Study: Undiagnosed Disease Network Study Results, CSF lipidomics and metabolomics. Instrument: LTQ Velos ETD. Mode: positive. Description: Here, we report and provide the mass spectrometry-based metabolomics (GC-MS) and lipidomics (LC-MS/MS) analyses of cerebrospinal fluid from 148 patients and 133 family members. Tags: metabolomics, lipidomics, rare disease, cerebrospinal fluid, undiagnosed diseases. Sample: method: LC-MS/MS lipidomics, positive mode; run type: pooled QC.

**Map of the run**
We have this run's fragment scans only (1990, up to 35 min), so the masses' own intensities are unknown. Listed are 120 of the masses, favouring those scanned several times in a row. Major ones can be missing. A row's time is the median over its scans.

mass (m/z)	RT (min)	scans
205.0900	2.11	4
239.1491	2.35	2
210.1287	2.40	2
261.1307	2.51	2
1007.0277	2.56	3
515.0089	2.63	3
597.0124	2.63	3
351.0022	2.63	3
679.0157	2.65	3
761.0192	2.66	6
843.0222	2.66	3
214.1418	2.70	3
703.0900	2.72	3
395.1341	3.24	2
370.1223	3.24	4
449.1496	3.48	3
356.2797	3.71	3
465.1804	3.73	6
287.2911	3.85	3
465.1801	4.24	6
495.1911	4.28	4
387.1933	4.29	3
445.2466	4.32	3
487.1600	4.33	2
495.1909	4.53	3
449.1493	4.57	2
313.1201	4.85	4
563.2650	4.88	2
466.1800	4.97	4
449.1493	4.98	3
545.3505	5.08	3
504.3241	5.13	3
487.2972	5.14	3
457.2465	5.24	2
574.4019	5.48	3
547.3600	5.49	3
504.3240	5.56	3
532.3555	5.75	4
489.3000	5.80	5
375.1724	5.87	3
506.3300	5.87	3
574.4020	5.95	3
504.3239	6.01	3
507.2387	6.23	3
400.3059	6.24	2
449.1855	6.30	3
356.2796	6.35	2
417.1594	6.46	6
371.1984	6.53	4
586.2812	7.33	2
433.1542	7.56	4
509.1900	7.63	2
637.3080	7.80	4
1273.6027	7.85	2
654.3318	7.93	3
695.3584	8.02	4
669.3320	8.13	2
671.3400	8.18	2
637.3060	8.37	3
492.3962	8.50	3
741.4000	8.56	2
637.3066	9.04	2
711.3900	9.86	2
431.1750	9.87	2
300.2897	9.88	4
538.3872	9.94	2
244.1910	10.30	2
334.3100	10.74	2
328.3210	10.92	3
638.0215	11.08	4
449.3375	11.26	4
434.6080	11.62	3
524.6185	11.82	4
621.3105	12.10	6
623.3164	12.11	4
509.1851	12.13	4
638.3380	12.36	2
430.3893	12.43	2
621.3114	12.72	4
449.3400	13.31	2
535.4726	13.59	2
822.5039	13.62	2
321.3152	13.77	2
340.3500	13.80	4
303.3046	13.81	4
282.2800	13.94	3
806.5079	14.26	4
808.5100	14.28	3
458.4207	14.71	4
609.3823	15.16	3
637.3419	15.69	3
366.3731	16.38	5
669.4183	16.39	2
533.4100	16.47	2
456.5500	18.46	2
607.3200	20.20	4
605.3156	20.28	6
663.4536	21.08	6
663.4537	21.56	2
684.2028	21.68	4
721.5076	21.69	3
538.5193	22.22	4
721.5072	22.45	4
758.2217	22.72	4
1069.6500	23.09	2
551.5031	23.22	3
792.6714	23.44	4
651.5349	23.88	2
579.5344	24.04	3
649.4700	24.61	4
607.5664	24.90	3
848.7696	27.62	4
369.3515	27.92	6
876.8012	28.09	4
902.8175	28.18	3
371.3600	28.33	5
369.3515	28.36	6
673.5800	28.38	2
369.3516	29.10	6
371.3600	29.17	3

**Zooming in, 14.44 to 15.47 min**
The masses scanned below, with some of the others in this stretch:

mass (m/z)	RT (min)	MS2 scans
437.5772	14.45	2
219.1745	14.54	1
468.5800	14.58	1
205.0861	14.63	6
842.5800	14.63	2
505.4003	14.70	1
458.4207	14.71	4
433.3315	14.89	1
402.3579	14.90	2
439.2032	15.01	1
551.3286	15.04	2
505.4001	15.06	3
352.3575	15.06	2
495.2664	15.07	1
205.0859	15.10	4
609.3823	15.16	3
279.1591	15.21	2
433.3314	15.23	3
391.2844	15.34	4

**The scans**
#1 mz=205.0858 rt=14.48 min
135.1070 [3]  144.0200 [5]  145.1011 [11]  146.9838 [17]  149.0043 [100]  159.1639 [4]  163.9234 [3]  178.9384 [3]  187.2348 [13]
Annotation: Best ion formula, uncertain: C12H13O3+. This scan alone may not settle the call. Some main peaks are unassigned, so the spectrum may be mixed.

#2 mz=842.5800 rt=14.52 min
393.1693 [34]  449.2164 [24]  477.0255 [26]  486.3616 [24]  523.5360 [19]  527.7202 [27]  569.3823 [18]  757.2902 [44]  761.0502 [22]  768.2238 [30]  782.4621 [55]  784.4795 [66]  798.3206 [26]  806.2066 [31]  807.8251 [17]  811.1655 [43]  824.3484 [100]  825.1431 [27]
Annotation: Best ion formula, uncertain: C50H76N5O6+. Another ion of the same compound would help confirm this. Some main peaks are unassigned, so the spectrum may be mixed.

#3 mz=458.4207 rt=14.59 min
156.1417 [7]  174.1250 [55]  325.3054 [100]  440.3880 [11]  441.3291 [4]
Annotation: The ion is C27H56NO4+. This scan alone may not settle the call.

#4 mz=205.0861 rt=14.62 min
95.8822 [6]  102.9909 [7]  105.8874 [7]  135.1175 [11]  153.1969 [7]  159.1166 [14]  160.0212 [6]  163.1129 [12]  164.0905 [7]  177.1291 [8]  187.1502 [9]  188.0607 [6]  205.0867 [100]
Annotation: Best ion formula, uncertain: C12H13O3+. This scan alone may not settle the call.

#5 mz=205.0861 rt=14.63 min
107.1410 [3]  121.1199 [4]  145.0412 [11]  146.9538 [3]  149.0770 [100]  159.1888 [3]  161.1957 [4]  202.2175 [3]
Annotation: The ion is C12H13O3+. This scan alone may not settle the call. Some main peaks are unassigned, so the spectrum may be mixed.

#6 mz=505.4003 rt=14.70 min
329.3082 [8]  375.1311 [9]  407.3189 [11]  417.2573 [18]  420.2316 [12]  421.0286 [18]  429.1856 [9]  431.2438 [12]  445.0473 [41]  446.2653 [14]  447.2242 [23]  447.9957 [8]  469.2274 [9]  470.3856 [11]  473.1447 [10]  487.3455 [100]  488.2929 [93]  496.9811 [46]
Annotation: Best ion formula, uncertain: C30H53N2O4+. This scan alone may not settle the call. Some main peaks are unassigned, so the spectrum may be mixed.

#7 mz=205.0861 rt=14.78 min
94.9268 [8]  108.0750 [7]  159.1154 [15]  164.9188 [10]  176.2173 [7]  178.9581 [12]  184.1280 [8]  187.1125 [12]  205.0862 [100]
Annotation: Best ion formula, uncertain: C12H13O3+. This scan alone may not settle the call.

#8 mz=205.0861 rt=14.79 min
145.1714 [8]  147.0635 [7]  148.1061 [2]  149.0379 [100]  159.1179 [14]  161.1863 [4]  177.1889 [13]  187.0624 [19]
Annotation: Best ion formula, uncertain: C12H13O3+. This scan alone may not settle the call.

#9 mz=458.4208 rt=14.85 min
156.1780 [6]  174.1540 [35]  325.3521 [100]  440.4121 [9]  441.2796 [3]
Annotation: The ion is C27H56NO4+. This scan alone may not settle the call.

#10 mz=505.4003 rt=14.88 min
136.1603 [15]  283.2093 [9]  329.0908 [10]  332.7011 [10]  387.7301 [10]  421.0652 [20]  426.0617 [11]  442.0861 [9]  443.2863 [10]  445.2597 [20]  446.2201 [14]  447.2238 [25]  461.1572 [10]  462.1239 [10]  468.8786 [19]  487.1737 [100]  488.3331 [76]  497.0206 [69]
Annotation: Best ion formula, uncertain: C30H53N2O4+. This scan alone may not settle the call. Some main peaks are unassigned, so the spectrum may be mixed.

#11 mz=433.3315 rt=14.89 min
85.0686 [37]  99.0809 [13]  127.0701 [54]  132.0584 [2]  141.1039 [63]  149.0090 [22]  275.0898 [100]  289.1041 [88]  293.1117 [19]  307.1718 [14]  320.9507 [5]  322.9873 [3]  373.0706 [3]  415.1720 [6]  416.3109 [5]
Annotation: Best ion formula, uncertain: C27H45O4+. This scan alone may not settle the call. Some main peaks are unassigned, so the spectrum may be mixed.

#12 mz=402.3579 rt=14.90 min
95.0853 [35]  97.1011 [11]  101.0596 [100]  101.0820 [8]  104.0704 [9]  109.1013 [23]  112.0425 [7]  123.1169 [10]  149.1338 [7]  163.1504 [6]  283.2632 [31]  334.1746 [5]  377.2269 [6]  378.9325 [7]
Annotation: Likely formula C23H44O4 ([M+NH4]+, ion C23H48NO4+). Likely class: Fatty Acyls.
Annotated peaks:
- 95.0853 = C7H11+
- 97.1011 = C7H13+
- 101.0596 = C5H9O2+
- 109.1013 = C8H13+
- 123.1169 = C9H15+
- 283.2632 = C18H35O2+

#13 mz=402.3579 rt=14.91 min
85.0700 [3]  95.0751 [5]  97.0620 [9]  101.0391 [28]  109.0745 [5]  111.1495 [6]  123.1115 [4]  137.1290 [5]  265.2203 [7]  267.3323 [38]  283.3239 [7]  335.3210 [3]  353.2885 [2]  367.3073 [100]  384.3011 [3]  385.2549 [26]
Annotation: Best ion formula, uncertain: C23H48NO4+.

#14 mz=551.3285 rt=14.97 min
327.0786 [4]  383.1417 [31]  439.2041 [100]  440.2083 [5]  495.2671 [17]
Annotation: [M+H]+ of C34H47O4P; best candidate, uncertain: bis(2,4-ditert-butylphenyl) phenyl phosphate, CC(C)(C)c1ccc(OP(=O)(Oc2ccccc2)Oc2ccc(C(C)(C)C)cc2C(C)(C)C)c(C(C)(C)C)c1. Likely class: Organic phosphoric acids and derivatives.
Structure candidates for C34H47O4P [M+H]+, most likely first:
- bis(2,4-ditert-butylphenyl) phenyl phosphate, CC(C)(C)c1ccc(OP(=O)(Oc2ccccc2)Oc2ccc(C(C)(C)C)cc2C(C)(C)C)c(C(C)(C)C)c1 (55%)
- none of these (45%)
Annotated peaks:
- 383.1417 = C22H24O4P+
- 439.2041 = C26H32O4P+
- 495.2671 = C30H40O4P+

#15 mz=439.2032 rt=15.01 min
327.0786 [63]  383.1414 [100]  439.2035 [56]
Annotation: Likely formula C26H31O4P ([M+H]+, ion C26H32O4P+).
Annotated peaks:
- 327.0786 = C18H16O4P+
- 383.1414 = C22H24O4P+
- 439.2035 = C26H32O4P+ (precursor)

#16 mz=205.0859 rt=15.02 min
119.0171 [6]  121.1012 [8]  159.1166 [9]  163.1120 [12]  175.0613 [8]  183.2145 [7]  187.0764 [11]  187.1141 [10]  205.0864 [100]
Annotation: Best ion formula, uncertain: C12H13O3+.

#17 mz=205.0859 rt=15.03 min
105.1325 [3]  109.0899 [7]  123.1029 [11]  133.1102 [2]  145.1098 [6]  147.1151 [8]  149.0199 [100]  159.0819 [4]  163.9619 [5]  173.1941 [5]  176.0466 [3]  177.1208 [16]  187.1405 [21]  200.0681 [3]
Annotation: The ion is C12H13O3+. This scan alone may not settle the call. Some main peaks are unassigned, so the spectrum may be mixed.

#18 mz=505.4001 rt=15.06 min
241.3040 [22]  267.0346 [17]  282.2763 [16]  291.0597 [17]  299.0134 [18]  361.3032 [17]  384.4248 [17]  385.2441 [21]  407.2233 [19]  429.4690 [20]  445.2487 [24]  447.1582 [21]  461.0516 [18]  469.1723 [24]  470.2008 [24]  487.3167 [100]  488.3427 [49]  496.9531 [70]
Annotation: Best ion formula, uncertain: C30H53N2O4+. This scan alone may not settle the call. Some main peaks are unassigned, so the spectrum may be mixed.

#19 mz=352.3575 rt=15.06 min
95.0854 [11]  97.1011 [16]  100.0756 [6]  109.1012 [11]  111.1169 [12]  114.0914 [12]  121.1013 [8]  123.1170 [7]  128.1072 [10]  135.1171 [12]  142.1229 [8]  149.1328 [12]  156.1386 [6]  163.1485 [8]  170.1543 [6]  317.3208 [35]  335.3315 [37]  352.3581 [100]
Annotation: A weak lead: FA 23:1 amide, C23H45NO, [M+H]+.
Annotated peaks:
- 95.0854 = C7H11+
- 97.1011 = C7H13+
- 100.0756 = C5H10NO+
- 109.1012 = C8H13+
- 111.1169 = C8H15+
- 114.0914 = C6H12NO+
- 121.1013 = C9H13+
- 123.1170 = C9H15+
- 128.1072 = C7H14NO+
- 135.1171 = C10H15+
- 142.1229 = C8H16NO+
- 149.1328 = C11H17+
- 156.1386 = C9H18NO+
- 163.1485 = C12H19+
- 170.1543 = C10H20NO+
- 317.3208 = C23H41+
- 335.3315 = C23H43O+
- 352.3581 = C23H46NO+ (precursor)

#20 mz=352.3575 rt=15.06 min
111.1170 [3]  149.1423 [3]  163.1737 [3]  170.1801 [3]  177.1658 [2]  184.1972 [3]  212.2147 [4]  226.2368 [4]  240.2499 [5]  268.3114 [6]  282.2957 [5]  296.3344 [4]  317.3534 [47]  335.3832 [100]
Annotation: The ion is C23H46NO+. This scan alone may not settle the call. Some main peaks are unassigned, so the spectrum may be mixed.

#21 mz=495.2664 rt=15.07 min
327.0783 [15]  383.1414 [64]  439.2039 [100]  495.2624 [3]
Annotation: [M+H]+ of C30H39O4P; best candidate, uncertain: tris(4-tert-butylphenyl) phosphate, CC(C)(C)c1ccc(OP(=O)(Oc2ccc(C(C)(C)C)cc2)Oc2ccc(C(C)(C)C)cc2)cc1. Likely class: Organic phosphoric acids and derivatives.
Structure candidates for C30H39O4P [M+H]+, most likely first:
- tris(4-tert-butylphenyl) phosphate, CC(C)(C)c1ccc(OP(=O)(Oc2ccc(C(C)(C)C)cc2)Oc2ccc(C(C)(C)C)cc2)cc1 (53%)
- Tris(tert-butylphenyl) phosphate, CC(C)(C)c1ccccc1OP(=O)(Oc1ccccc1C(C)(C)C)Oc1ccccc1C(C)(C)C (9%)
- tris[4-(2-methylpropyl)phenyl] phosphate, CC(C)Cc1ccc(OP(=O)(Oc2ccc(CC(C)C)cc2)Oc2ccc(CC(C)C)cc2)cc1 (6%)
- none of these (32%)
Annotated peaks:
- 327.0783 = C18H16O4P+
- 383.1414 = C22H24O4P+
- 439.2039 = C26H32O4P+
- 495.2624 = C30H40O4P+ (precursor)

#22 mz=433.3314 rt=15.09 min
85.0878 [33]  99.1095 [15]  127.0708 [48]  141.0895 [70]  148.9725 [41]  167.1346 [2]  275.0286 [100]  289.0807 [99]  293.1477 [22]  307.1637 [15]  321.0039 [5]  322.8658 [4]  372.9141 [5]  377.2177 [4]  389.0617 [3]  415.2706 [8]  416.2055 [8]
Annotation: Best ion formula, uncertain: C27H45O4+. This scan alone may not settle the call. Some main peaks are unassigned, so the spectrum may be mixed.

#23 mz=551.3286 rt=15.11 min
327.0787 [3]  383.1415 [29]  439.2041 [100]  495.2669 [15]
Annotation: [M+H]+ of C34H47O4P; best candidate, uncertain: bis(2,4-ditert-butylphenyl) phenyl phosphate, CC(C)(C)c1ccc(OP(=O)(Oc2ccccc2)Oc2ccc(C(C)(C)C)cc2C(C)(C)C)c(C(C)(C)C)c1. Likely class: Organic phosphoric acids and derivatives.
Structure candidates for C34H47O4P [M+H]+, most likely first:
- bis(2,4-ditert-butylphenyl) phenyl phosphate, CC(C)(C)c1ccc(OP(=O)(Oc2ccccc2)Oc2ccc(C(C)(C)C)cc2C(C)(C)C)c(C(C)(C)C)c1 (55%)
- none of these (45%)
Annotated peaks:
- 383.1415 = C22H24O4P+
- 439.2041 = C26H32O4P+
- 495.2669 = C30H40O4P+

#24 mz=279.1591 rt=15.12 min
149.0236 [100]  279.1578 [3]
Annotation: Likely formula C16H22O4 ([M+H]+, ion C16H23O4+).
Annotated peaks:
- 149.0236 = C8H5O3+
- 279.1578 = C16H23O4+ (precursor)

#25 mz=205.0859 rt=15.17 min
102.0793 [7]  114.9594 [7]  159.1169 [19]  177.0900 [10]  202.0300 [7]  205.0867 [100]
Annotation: The ion is C12H13O3+. This scan alone may not settle the call.

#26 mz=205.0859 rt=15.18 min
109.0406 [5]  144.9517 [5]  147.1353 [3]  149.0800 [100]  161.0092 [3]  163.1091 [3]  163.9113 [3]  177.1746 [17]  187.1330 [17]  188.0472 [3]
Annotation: Best ion formula, uncertain: C12H13O3+. This scan alone may not settle the call. Some main peaks are unassigned, so the spectrum may be mixed.

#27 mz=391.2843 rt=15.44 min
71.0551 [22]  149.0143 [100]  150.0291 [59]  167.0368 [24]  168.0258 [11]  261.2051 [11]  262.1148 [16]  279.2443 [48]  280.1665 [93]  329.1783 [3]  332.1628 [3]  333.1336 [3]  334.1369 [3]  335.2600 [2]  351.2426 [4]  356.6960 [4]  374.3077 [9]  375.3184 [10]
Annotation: Best ion formula, uncertain: C24H39O4+. Some main peaks are unassigned, so the spectrum may be mixed.

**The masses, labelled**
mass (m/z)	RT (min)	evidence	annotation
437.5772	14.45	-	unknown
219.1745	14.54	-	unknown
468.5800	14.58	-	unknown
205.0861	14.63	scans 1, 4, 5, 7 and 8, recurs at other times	tentatively C12H13O3+ (the spectrum may be mixed) (perhaps background, or a peak's tail)
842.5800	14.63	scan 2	tentatively C50H76N5O6+ (the spectrum may be mixed)
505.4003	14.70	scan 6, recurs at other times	tentatively C30H53N2O4+ (the spectrum may be mixed) (perhaps background, or a peak's tail)
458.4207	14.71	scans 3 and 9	probably C27H56NO4+
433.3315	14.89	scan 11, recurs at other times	tentatively C27H45O4+ (the spectrum may be mixed) (perhaps background, or a peak's tail)
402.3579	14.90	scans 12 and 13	probably C23H44O4 [M+NH4]+
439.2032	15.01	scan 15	probably C26H31O4P [M+H]+
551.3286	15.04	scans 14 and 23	tentatively bis(2,4-ditert-butylphenyl) phenyl phosphate, C34H47O4P [M+H]+, usually a lab contaminant
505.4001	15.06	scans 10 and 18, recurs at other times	tentatively C30H53N2O4+ (the spectrum may be mixed) (perhaps background, or a peak's tail)
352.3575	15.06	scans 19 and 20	tentatively FA 23:1 amide, C23H45NO [M+H]+, usually a lab contaminant
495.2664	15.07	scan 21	tentatively tris(4-tert-butylphenyl) phosphate, C30H39O4P [M+H]+, usually a lab contaminant
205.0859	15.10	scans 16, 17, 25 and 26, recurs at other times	tentatively C12H13O3+ (perhaps background, or a peak's tail)
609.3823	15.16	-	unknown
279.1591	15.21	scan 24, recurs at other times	probably C16H22O4 [M+H]+ (perhaps background, or a peak's tail)
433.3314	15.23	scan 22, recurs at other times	tentatively C27H45O4+ (the spectrum may be mixed) (perhaps background, or a peak's tail)
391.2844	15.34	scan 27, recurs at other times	tentatively C24H39O4+ (the spectrum may be mixed) (perhaps background, or a peak's tail)